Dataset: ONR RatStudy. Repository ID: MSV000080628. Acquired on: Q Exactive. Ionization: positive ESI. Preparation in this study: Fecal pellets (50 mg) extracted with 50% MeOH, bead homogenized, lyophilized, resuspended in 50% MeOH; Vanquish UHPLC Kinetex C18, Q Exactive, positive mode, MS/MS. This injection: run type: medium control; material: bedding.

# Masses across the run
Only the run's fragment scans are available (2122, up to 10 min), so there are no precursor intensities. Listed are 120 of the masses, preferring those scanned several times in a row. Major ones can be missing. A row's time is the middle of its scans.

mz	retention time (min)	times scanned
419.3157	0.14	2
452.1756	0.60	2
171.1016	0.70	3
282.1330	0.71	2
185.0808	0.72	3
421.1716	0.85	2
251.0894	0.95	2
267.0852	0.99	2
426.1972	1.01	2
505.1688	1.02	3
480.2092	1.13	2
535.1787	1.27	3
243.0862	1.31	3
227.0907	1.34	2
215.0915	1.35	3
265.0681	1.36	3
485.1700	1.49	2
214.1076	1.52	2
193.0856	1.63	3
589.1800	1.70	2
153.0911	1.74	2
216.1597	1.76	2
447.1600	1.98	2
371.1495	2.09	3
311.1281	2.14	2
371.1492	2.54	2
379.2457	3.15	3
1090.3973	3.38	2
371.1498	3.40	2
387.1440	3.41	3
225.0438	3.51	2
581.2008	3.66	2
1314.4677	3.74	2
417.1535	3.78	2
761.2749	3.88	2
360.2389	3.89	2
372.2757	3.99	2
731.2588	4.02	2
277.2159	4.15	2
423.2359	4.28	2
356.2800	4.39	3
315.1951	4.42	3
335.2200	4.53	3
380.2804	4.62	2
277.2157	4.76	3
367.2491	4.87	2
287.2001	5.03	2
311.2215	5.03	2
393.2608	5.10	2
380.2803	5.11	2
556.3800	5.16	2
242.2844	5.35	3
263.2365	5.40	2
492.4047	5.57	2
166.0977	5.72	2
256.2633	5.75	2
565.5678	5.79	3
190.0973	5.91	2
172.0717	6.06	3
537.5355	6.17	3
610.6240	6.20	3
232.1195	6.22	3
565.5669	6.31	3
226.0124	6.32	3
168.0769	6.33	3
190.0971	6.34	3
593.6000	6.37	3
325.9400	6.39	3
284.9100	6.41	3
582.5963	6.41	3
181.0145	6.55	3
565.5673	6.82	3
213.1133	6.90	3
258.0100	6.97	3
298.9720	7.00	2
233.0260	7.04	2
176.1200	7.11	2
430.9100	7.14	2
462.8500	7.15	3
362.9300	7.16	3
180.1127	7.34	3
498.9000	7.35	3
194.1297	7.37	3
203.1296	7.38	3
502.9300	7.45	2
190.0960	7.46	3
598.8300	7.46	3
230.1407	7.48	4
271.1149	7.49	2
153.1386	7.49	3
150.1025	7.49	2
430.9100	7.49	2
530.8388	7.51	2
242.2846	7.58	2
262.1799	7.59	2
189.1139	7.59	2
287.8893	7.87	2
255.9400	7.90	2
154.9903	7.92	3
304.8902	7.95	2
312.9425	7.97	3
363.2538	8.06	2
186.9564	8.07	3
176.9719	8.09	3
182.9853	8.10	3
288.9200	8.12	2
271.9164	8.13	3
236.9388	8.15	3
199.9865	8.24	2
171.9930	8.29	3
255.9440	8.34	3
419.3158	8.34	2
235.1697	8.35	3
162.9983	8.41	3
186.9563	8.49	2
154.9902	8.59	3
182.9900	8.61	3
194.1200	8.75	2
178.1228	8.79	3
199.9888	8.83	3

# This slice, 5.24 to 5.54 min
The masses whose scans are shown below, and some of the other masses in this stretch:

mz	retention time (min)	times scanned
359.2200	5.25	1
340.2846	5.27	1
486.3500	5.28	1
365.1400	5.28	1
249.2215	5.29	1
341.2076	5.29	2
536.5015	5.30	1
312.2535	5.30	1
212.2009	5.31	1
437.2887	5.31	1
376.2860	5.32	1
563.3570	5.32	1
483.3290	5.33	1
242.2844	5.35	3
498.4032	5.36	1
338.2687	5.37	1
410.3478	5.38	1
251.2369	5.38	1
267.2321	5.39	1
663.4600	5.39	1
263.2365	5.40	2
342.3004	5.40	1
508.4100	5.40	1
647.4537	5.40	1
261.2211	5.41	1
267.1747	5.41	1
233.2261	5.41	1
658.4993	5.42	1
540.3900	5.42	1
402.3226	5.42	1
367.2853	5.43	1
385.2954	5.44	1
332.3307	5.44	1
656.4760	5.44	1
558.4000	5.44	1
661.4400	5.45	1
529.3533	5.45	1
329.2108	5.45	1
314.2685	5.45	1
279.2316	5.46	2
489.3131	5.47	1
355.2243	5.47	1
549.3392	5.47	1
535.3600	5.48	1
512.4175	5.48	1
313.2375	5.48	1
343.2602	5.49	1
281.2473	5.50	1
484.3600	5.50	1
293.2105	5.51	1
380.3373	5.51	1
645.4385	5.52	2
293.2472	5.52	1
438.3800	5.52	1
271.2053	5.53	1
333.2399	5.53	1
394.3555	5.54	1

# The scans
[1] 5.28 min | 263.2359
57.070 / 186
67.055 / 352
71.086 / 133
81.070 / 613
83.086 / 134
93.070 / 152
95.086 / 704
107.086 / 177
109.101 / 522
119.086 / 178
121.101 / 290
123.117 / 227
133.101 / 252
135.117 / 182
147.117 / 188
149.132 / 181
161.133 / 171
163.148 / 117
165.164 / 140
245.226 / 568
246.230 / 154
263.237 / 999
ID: The ion is C18H31O+. Confidence 1.00.
Fragment ions: 57.070 C4H9+ | 67.055 C5H7+ | 71.086 C5H11+ | 81.070 C6H9+ | 83.086 C6H11+ | 93.070 C7H9+ | 95.086 C7H11+ | 107.086 C8H11+ | 109.101 C8H13+ | 119.086 C9H11+ | 121.101 C9H13+ | 123.117 C9H15+ | 133.101 C10H13+ | 135.117 C10H15+ | 147.117 C11H15+ | 149.132 C11H17+ | 161.133 C12H17+ | 163.148 C12H19+ | 165.164 C12H21+ (C6H10O lost) | 245.226 C18H29+ (H2O lost) | 263.237 C18H31O+ precursor

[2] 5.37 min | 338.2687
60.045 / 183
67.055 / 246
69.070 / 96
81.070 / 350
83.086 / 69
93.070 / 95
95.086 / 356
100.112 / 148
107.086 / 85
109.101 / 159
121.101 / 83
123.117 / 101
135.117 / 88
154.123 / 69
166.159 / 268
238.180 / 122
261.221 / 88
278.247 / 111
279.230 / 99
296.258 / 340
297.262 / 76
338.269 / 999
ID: The ion is C20H36NO3+. Confidence 1.00.
Fragment ions: 60.045 C2H6NO+ | 67.055 C5H7+ | 69.070 C5H9+ | 81.070 C6H9+ | 83.086 C6H11+ | 93.070 C7H9+ | 95.086 C7H11+ | 100.112 C6H14N+ | 107.086 C8H11+ | 109.101 C8H13+ | 121.101 C9H13+ | 123.117 C9H15+ | 135.117 C10H15+ | 154.123 C9H16NO+ | 166.159 C11H20N+ | 238.180 C14H24NO2+ | 261.221 C18H29O+ (C2H7NO2 lost) | 278.247 C18H32NO+ (C2H4O2 lost) | 296.258 C18H34NO2+ (C2H2O lost) | 338.269 C20H36NO3+ precursor

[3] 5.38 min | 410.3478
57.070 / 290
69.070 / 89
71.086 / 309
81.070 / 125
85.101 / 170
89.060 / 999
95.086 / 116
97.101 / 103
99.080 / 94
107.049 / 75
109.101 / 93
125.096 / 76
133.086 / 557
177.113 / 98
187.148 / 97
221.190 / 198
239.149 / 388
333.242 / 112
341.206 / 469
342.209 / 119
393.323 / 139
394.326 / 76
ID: C21H48NO6+; most likely C21H44O6 as [M+NH4]+. No structure assigned. Confidence 0.90.
Candidates for C21H44O6 [M+NH4]+, with the chance of each: 2-[2-[2-[2-(2-undecoxyethoxy)ethoxy]ethoxy]ethoxy]ethanol, CCCCCCCCCCCOCCOCCOCCOCCOCCO 0.21 | CCCCCCCCCC(C)OCCOCCOCCOCCOCCO 0.13 | something else 0.66
Fragment ions: 57.070 C4H9+ | 69.070 C5H9+ | 71.086 C5H11+ | 81.070 C6H9+ | 85.101 C6H13+ | 95.086 C7H11+ | 97.101 C7H13+ | 99.080 C6H11O+ | 107.049 C7H7O+ | 109.101 C8H13+ | 125.096 C8H13O+ | 187.148 C14H19+ | 221.190 C15H25O+ | 239.149 C10H23O6+ | 393.323 C21H45O6+ (NH3 lost)

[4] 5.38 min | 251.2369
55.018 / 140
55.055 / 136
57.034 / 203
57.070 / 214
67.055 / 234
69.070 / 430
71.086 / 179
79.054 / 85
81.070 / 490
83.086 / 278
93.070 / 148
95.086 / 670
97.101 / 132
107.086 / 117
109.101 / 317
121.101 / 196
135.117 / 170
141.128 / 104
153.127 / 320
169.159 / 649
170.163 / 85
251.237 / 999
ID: C17H31O+; most likely C17H30O as [M+H]+. No structure assigned. Confidence 0.85.
Candidates for C17H30O [M+H]+, with the chance of each: CCCCCCCCC(=O)C=CC1CCCCC1 (in silico) 0.11 | something else 0.89
Fragment ions: 55.018 C3H3O+ | 55.055 C4H7+ | 57.034 C3H5O+ | 57.070 C4H9+ | 67.055 C5H7+ | 69.070 C5H9+ | 71.086 C5H11+ | 79.054 C6H7+ | 81.070 C6H9+ | 83.086 C6H11+ | 93.070 C7H9+ | 95.086 C7H11+ | 97.101 C7H13+ | 107.086 C8H11+ | 109.101 C8H13+ | 121.101 C9H13+ | 135.117 C10H15+ | 141.128 C9H17O+ | 153.127 C10H17O+ (C7H14 lost) | 169.159 C11H21O+ (C6H10 lost) | 251.237 C17H31O+ precursor

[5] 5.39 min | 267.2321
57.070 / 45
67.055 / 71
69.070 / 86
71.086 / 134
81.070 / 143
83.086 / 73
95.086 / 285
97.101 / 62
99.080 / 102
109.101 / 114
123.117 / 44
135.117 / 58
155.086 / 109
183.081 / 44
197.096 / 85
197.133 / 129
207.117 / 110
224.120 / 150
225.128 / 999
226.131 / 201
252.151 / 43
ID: C17H31O2+; most likely C17H30O2 as [M+H]+. No structure assigned.

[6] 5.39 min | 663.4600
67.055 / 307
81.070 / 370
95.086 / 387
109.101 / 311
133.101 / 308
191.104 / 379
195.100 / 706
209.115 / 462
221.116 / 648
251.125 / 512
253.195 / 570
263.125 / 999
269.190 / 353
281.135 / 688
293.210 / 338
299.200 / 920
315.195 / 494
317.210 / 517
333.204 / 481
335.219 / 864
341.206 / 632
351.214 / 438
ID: Best ion formula, uncertain: C40H64NaO6+. Another ion of the same compound would help confirm this. Confidence 0.51.
Fragment ions: 67.055 C5H7+ | 81.070 C6H9+ | 95.086 C7H11+ | 109.101 C8H13+ | 133.101 C10H13+ | 191.104 C10H16NaO2+ | 195.100 C9H16NaO3+ | 209.115 C10H18NaO3+ | 221.116 C11H18NaO3+ | 251.125 C12H20NaO4+ | 253.195 C19H25+ | 263.125 C13H20NaO4+ | 269.190 C19H25O+ | 281.135 C13H22NaO5+ | 299.200 C20H27O2+ | 335.219 C18H32NaO4+ | 351.214 C18H32NaO5+

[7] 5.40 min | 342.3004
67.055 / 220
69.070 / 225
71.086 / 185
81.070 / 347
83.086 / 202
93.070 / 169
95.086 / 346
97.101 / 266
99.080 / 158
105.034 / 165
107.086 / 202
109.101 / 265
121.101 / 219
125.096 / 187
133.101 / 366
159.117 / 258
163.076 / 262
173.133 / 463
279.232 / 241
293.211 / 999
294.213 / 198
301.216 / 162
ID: C20H40NO3+; most likely C20H36O3 as [M+NH4]+. No structure assigned. Confidence 0.90.
Fragment ions: 67.055 C5H7+ | 69.070 C5H9+ | 71.086 C5H11+ | 81.070 C6H9+ | 83.086 C6H11+ | 93.070 C7H9+ | 95.086 C7H11+ | 97.101 C7H13+ | 99.080 C6H11O+ | 105.034 C7H5O+ | 107.086 C8H11+ | 109.101 C8H13+ | 121.101 C9H13+ | 125.096 C8H13O+ | 133.101 C10H13+ | 159.117 C12H15+ | 173.133 C13H17+ | 279.232 C18H31O2+

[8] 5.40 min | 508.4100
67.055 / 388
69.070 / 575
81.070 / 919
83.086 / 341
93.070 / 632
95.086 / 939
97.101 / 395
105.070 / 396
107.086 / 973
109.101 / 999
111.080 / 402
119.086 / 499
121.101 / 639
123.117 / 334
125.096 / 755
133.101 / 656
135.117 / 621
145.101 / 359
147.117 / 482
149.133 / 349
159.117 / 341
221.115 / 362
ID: Low-mass fragments fit 159.117 C12H15+, 149.133 C11H17+, 147.117 C11H15+, 145.101 C11H13+, 135.117 C10H15+, 133.101 C10H13+, 123.117 C9H15+, 121.101 C9H13+, 119.086 C9H11+, 109.101 C8H13+, 107.086 C8H11+, 105.070 C8H9+, 97.101 C7H13+, 95.086 C7H11+, 93.070 C7H9+, 83.086 C6H11+, 81.070 C6H9+, 69.070 C5H9+, 67.055 C5H7+. Ranked ion formulas (unconfirmed): C29H54N3O4+, score 0.36.

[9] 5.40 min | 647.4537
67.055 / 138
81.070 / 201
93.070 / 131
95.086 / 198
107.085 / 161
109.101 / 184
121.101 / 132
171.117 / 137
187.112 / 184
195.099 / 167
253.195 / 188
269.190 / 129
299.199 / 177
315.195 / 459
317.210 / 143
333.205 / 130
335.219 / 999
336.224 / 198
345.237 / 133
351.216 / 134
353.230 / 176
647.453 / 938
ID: Best ion formula, uncertain: C36H64NaO8+. Another ion of the same compound would help confirm this. Confidence 0.68.
Fragment ions: 67.055 C5H7+ | 81.070 C6H9+ | 93.070 C7H9+ | 95.086 C7H11+ | 107.085 C8H11+ | 109.101 C8H13+ | 121.101 C9H13+ | 171.117 C13H15+ | 187.112 C13H15O+ | 195.099 C9H16NaO3+ | 253.195 C19H25+ | 269.190 C19H25O+ | 335.219 C18H32NaO4+ | 353.230 C18H34NaO5+ | 647.453 C36H64NaO8+ precursor

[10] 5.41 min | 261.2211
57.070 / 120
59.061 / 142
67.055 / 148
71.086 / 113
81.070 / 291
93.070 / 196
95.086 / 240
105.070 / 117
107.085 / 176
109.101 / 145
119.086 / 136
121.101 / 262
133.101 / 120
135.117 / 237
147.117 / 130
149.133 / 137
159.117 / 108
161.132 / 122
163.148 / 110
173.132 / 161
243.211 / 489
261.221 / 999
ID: The ion is C18H29O+. Confidence 1.00.
Fragment ions: 57.070 C4H9+ | 67.055 C5H7+ | 71.086 C5H11+ | 81.070 C6H9+ | 93.070 C7H9+ | 95.086 C7H11+ | 105.070 C8H9+ | 107.085 C8H11+ | 109.101 C8H13+ | 119.086 C9H11+ | 121.101 C9H13+ | 133.101 C10H13+ | 135.117 C10H15+ | 147.117 C11H15+ | 149.133 C11H17+ | 159.117 C12H15+ | 161.132 C12H17+ | 163.148 C12H19+ (C6H10O lost) | 173.132 C13H17+ (C5H12O lost) | 243.211 C18H27+ (H2O lost) | 261.221 C18H29O+ precursor

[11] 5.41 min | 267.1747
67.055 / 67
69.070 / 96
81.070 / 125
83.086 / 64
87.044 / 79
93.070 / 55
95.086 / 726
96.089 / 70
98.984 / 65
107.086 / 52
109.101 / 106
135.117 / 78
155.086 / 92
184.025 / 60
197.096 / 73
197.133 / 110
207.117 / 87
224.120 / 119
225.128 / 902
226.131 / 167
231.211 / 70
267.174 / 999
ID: The ion is C19H23O+. Confidence 1.00.
Fragment ions: 67.055 C5H7+ | 69.070 C5H9+ | 81.070 C6H9+ | 83.086 C6H11+ | 93.070 C7H9+ | 95.086 C7H11+ | 107.086 C8H11+ | 109.101 C8H13+ | 135.117 C10H15+ | 155.086 C12H11+ | 197.096 C14H13O+ (C5H10 lost) | 197.133 C15H17+ (C4H6O lost) | 207.117 C16H15+ (C3H8O lost) | 224.120 C16H16O+• | 225.128 C16H17O+ (C3H6 lost) | 267.174 C19H23O+ precursor

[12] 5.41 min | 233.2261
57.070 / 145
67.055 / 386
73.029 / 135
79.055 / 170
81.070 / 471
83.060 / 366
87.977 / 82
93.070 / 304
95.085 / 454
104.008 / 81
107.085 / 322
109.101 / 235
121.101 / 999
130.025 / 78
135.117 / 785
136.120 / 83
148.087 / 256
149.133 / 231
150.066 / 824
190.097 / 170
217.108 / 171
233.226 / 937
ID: Elutes with scan 4, and together they fit one molecule, C17H30O, as [M+H]+ there and [M+H-H2O]+ here. That would make the ion C17H29+.
Candidates for C17H30O [M+H-H2O]+, with the chance of each: heptadeca-7,9,12-trien-6-ol, CCCCC=CCC=CC=CC(O)CCCCC 0.10 | C=CCCCCCC(O)C=CC=CCCCCC (in silico) 0.04 | something else 0.86
Fragment ions: 57.070 C4H9+ | 67.055 C5H7+ | 79.055 C6H7+ | 81.070 C6H9+ | 93.070 C7H9+ | 95.085 C7H11+ | 107.085 C8H11+ | 109.101 C8H13+ | 121.101 C9H13+ | 135.117 C10H15+ (C7H14 lost) | 149.133 C11H17+ (C6H12 lost) | 233.226 C17H29+ precursor

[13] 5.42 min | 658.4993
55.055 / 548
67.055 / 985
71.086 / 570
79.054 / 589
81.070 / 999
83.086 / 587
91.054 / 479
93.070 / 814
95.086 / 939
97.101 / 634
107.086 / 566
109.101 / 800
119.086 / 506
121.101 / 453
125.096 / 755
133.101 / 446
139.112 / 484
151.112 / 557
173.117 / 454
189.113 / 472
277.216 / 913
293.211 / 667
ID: Low-mass fragments fit 139.112 C9H15O+, 133.101 C10H13+, 121.101 C9H13+, 119.086 C9H11+, 109.101 C8H13+, 107.086 C8H11+, 97.101 C7H13+, 95.086 C7H11+, 93.070 C7H9+, 91.054 C7H7+, 83.086 C6H11+, 81.070 C6H9+, 79.054 C6H7+, 71.086 C5H11+, 67.055 C5H7+, 55.055 C4H7+. Commonly read as 91.054 (benzyl or tropylium), though other structures fit.

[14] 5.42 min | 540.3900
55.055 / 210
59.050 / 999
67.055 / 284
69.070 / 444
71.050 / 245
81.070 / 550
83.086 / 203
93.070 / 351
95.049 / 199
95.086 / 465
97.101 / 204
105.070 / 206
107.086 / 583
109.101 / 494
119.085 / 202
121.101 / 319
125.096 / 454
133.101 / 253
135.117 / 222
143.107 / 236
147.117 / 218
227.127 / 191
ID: Best ion formula, uncertain: C30H54NO7+. Confidence 0.76.
Fragment ions: 55.055 C4H7+ | 59.050 C3H7O+ | 67.055 C5H7+ | 69.070 C5H9+ | 71.050 C4H7O+ | 81.070 C6H9+ | 83.086 C6H11+ | 93.070 C7H9+ | 95.049 C6H7O+ | 95.086 C7H11+ | 97.101 C7H13+ | 105.070 C8H9+ | 107.086 C8H11+ | 109.101 C8H13+ | 119.085 C9H11+ | 121.101 C9H13+ | 125.096 C8H13O+ | 133.101 C10H13+ | 135.117 C10H15+ | 143.107 C8H15O2+ | 147.117 C11H15+ | 227.127 C12H19O4+

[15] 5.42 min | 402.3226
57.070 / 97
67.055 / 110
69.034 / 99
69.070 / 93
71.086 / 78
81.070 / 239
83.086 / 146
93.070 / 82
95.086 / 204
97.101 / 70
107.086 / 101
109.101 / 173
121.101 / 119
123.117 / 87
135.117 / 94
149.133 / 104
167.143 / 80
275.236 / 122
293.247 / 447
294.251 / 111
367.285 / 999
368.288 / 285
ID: Best ion formula, uncertain: C22H44NO5+. Confidence 0.89.
Fragment ions: 57.070 C4H9+ | 67.055 C5H7+ | 69.034 C4H5O+ | 69.070 C5H9+ | 71.086 C5H11+ | 81.070 C6H9+ | 83.086 C6H11+ | 93.070 C7H9+ | 95.086 C7H11+ | 97.101 C7H13+ | 107.086 C8H11+ | 109.101 C8H13+ | 121.101 C9H13+ | 123.117 C9H15+ | 135.117 C10H15+ | 149.133 C11H17+ | 167.143 C11H19O+ | 275.236 C19H31O+ | 293.247 C19H33O2+ | 367.285 C22H39O4+ (H2O + NH3 lost)

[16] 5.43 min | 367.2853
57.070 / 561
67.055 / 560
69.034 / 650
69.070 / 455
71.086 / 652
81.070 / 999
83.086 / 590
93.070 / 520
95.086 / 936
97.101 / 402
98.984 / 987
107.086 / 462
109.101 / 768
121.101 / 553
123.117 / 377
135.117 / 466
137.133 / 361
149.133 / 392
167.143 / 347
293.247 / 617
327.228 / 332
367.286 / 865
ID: The ion is C22H39O4+. Confidence 0.99.
Fragment ions: 57.070 C4H9+ | 67.055 C5H7+ | 69.034 C4H5O+ | 69.070 C5H9+ | 71.086 C5H11+ | 81.070 C6H9+ | 83.086 C6H11+ | 93.070 C7H9+ | 95.086 C7H11+ | 97.101 C7H13+ | 107.086 C8H11+ | 109.101 C8H13+ | 121.101 C9H13+ | 123.117 C9H15+ | 135.117 C10H15+ | 137.133 C10H17+ | 149.133 C11H17+ | 167.143 C11H19O+ | 293.247 C19H33O2+ (C3H6O2 lost) | 367.286 C22H39O4+ precursor

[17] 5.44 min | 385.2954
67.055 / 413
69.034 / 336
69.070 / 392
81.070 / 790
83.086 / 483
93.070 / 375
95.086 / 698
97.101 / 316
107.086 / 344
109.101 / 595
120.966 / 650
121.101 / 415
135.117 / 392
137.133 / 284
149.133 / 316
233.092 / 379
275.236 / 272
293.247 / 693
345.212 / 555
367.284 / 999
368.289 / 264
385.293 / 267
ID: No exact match. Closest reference: MG 18:1 ([M+H]+ 357.2999), shifted by +27.9949 (+CO). That gives C22H40O5 ([M+H]+). Treat the relationship as a lead only.
Fragment ions: 67.055 C5H7+ | 69.070 C5H9+ | 81.070 C6H9+ | 83.086 C6H11+ | 93.070 C7H9+ | 95.086 C7H11+ | 97.101 C7H13+ | 107.086 C8H11+ | 109.101 C8H13+ | 121.101 C9H13+ | 135.117 C10H15+ | 137.133 C10H17+ | 149.133 C11H17+ | 275.236 C19H31O+ | 293.247 C19H33O2+ (C3H8O3 lost) | 367.284 C22H39O4+ (H2O lost) | 385.293 C22H41O5+ precursor

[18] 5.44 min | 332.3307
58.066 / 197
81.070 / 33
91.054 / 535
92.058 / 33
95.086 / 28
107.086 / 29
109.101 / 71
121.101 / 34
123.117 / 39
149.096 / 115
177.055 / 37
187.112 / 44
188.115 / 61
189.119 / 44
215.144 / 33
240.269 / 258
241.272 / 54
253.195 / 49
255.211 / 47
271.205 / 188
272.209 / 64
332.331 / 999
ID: The ion is C23H42N+. Confidence 1.00.
Fragment ions: 58.066 C3H8N+ | 81.070 C6H9+ | 91.054 C7H7+ | 95.086 C7H11+ | 107.086 C8H11+ | 109.101 C8H13+ | 121.101 C9H13+ | 123.117 C9H15+ | 240.269 C16H34N+ (C7H8 lost) | 332.331 C23H42N+ precursor

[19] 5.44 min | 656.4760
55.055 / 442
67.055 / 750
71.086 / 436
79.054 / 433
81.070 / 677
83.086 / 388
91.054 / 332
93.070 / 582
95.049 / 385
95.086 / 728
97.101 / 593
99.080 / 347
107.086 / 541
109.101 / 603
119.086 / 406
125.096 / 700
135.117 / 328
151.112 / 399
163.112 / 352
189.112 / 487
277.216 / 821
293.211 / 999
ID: Best ion formula, uncertain: C36H66NO9+. Confidence 0.56.
Fragment ions: 55.055 C4H7+ | 67.055 C5H7+ | 71.086 C5H11+ | 79.054 C6H7+ | 81.070 C6H9+ | 83.086 C6H11+ | 91.054 C7H7+ | 93.070 C7H9+ | 95.049 C6H7O+ | 95.086 C7H11+ | 97.101 C7H13+ | 99.080 C6H11O+ | 107.086 C8H11+ | 109.101 C8H13+ | 119.086 C9H11+ | 125.096 C8H13O+ | 135.117 C10H15+ | 151.112 C10H15O+ | 163.112 C11H15O+ | 189.112 C9H17O4+ | 277.216 C18H29O2+ | 293.211 C18H29O3+

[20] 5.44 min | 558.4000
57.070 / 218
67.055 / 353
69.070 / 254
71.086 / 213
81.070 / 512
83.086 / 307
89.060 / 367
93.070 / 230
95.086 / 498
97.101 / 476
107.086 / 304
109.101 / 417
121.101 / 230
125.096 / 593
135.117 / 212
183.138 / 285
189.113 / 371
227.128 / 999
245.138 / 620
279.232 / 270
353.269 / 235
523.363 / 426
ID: Best ion formula, uncertain: C30H56NO8+.
Fragment ions: 57.070 C4H9+ | 67.055 C5H7+ | 69.070 C5H9+ | 71.086 C5H11+ | 81.070 C6H9+ | 83.086 C6H11+ | 93.070 C7H9+ | 95.086 C7H11+ | 97.101 C7H13+ | 107.086 C8H11+ | 109.101 C8H13+ | 121.101 C9H13+ | 125.096 C8H13O+ | 135.117 C10H15+ | 183.138 C11H19O2+ | 189.113 C9H17O4+ | 227.128 C12H19O4+ | 245.138 C12H21O5+ | 279.232 C18H31O2+ | 353.269 C21H37O4+ | 523.363 C30H51O7+ (H2O + NH3 lost)

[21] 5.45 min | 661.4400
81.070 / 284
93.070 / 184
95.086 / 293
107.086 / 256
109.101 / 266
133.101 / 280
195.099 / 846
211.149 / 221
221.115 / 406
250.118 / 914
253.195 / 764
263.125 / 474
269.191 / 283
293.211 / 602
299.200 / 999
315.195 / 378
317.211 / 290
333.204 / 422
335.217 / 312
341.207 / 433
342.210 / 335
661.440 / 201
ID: Low-mass fragments fit 133.101 C10H13+, 109.101 C8H13+, 107.086 C8H11+, 95.086 C7H11+, 93.070 C7H9+, 81.070 C6H9+.

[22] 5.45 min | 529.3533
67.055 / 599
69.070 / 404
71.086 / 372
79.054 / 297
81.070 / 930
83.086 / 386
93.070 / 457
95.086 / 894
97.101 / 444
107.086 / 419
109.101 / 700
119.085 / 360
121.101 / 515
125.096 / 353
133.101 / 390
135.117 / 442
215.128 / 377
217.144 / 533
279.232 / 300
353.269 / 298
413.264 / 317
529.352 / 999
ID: Best ion formula, uncertain: C32H49O6+. Confidence 0.57.
Fragment ions: 67.055 C5H7+ | 69.070 C5H9+ | 71.086 C5H11+ | 79.054 C6H7+ | 81.070 C6H9+ | 83.086 C6H11+ | 93.070 C7H9+ | 95.086 C7H11+ | 97.101 C7H13+ | 107.086 C8H11+ | 109.101 C8H13+ | 119.085 C9H11+ | 121.101 C9H13+ | 125.096 C8H13O+ | 133.101 C10H13+ | 135.117 C10H15+ | 215.128 C11H19O4+ | 217.144 C11H21O4+ | 279.232 C18H31O2+ | 353.269 C21H37O4+ | 529.352 C32H49O6+ precursor

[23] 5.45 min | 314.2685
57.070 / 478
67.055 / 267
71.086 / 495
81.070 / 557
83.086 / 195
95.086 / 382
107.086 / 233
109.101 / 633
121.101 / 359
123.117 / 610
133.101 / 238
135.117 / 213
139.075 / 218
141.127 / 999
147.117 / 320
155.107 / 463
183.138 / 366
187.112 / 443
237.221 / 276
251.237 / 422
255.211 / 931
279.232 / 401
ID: Best ion formula, uncertain: C18H36NO3+. Confidence 0.86.
Fragment ions: 57.070 C4H9+ | 67.055 C5H7+ | 71.086 C5H11+ | 81.070 C6H9+ | 83.086 C6H11+ | 95.086 C7H11+ | 107.086 C8H11+ | 109.101 C8H13+ | 121.101 C9H13+ | 123.117 C9H15+ | 133.101 C10H13+ | 135.117 C10H15+ | 139.075 C8H11O2+ | 141.127 C9H17O+ | 147.117 C11H15+ | 155.107 C9H15O2+ | 183.138 C11H19O2+ | 237.221 C16H29O+ (C2H7NO2 lost) | 251.237 C17H31O+ (CH5NO2 lost) | 279.232 C18H31O2+ (H2O + NH3 lost)

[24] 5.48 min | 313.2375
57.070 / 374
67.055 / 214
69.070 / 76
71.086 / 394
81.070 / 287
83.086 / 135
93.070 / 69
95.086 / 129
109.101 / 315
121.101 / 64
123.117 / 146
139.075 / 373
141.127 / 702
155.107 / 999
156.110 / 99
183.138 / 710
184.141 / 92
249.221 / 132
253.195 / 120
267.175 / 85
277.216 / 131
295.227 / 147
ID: [M+H]+ of C18H32O4; a weak lead is 9,12-dioxooctadecanoic acid, CCCCCCC(=O)CCC(=O)CCCCCCCC(=O)O or something close to it. Confidence 0.50.
Fragment ions: 57.070 C4H9+ | 67.055 C5H7+ | 69.070 C5H9+ | 71.086 C5H11+ | 81.070 C6H9+ | 83.086 C6H11+ | 93.070 C7H9+ | 95.086 C7H11+ | 109.101 C8H13+ | 121.101 C9H13+ | 123.117 C9H15+ | 139.075 C8H11O2+ | 141.127 C9H17O+ | 155.107 C9H15O2+ | 183.138 C11H19O2+ | 249.221 C17H29O+ (CH2O2 + H2O lost) | 277.216 C18H29O2+ (2 H2O lost) | 295.227 C18H31O3+ (H2O lost)

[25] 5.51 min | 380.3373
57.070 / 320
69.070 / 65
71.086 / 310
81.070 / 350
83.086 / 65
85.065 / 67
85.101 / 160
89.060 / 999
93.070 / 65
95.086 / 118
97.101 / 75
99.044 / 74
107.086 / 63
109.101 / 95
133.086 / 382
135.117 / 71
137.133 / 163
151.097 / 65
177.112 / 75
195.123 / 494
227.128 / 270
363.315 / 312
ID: [M+NH4]+ of C20H42O5; a weak lead is 3,6,9,12-Tetraoxatetracosan-1-ol, CCCCCCCCCCCCOCCOCCOCCOCCO or something close to it. Confidence 0.54.
Fragment ions: 57.070 C4H9+ | 69.070 C5H9+ | 71.086 C5H11+ | 81.070 C6H9+ | 83.086 C6H11+ | 85.065 C5H9O+ | 85.101 C6H13+ | 93.070 C7H9+ | 95.086 C7H11+ | 97.101 C7H13+ | 99.044 C5H7O2+ | 107.086 C8H11+ | 109.101 C8H13+ | 135.117 C10H15+ | 137.133 C10H17+ | 151.097 C6H15O4+ | 195.123 C8H19O5+

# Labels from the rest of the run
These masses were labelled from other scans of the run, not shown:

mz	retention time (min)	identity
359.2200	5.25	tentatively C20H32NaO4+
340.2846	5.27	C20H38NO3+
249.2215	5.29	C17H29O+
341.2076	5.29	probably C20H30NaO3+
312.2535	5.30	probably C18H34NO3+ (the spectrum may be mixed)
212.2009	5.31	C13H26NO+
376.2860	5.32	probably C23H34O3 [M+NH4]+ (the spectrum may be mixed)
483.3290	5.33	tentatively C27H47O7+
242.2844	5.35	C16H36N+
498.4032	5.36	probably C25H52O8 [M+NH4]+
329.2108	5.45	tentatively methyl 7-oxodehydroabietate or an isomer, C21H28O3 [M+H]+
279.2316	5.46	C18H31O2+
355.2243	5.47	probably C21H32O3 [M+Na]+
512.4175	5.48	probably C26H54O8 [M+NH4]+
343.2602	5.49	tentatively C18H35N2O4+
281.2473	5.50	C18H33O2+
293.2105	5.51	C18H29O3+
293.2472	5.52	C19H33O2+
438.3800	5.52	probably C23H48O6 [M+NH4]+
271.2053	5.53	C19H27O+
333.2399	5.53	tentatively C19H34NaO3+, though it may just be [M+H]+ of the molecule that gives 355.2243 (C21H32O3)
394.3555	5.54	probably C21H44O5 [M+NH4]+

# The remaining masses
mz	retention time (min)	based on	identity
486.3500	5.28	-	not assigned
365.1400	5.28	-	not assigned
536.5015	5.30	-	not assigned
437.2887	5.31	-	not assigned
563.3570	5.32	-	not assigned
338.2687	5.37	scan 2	C20H36NO3+
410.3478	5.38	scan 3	probably C21H44O6 [M+NH4]+
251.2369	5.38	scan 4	probably C17H30O [M+H]+
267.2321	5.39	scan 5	probably C17H30O2 [M+H]+
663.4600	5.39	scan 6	tentatively C40H64NaO6+
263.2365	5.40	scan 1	C18H31O+
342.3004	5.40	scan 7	probably C20H36O3 [M+NH4]+
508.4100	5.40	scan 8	not assigned
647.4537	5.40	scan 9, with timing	probably [2M+Na]+ of the molecule that gives 313.2375 (tentatively 9,12-dioxooctadecanoic acid or an isomer)
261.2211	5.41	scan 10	C18H29O+
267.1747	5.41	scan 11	C19H23O+
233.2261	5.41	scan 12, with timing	probably [M+H-H2O]+ of the molecule that gives 251.2369 (C17H30O)
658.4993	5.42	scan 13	not assigned
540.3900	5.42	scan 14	tentatively C30H54NO7+
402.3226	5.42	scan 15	tentatively C22H44NO5+
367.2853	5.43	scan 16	C22H39O4+
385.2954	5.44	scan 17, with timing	probably C22H40O5 [M+H]+, though it may just be [M+Na]+ of the molecule that gives 380.3373 (tentatively 3,6,9,12-Tetraoxatetracosan-1-ol or an isomer), usually a lab contaminant
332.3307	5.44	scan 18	C23H42N+
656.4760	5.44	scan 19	tentatively C36H66NO9+
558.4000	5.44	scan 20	tentatively C30H56NO8+
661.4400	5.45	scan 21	not assigned
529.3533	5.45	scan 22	tentatively C32H49O6+
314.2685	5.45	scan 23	tentatively C18H36NO3+
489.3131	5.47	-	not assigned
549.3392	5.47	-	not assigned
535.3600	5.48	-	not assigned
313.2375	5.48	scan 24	tentatively 9,12-dioxooctadecanoic acid or an isomer, C18H32O4 [M+H]+
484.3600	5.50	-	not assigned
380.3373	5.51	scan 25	tentatively 3,6,9,12-Tetraoxatetracosan-1-ol or an isomer, C20H42O5 [M+NH4]+, usually a lab contaminant
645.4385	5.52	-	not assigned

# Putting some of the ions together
- At 5.38 min, 2 masses probably come from one molecule, C17H30O: 251.2369 [M+H]+ and 233.2261 [M+H-H2O]+.
- At 5.48 min, 2 masses probably come from one molecule, tentatively 9,12-dioxooctadecanoic acid or an isomer (C18H32O4): 313.2375 [M+H]+ and 647.4537 [2M+Na]+.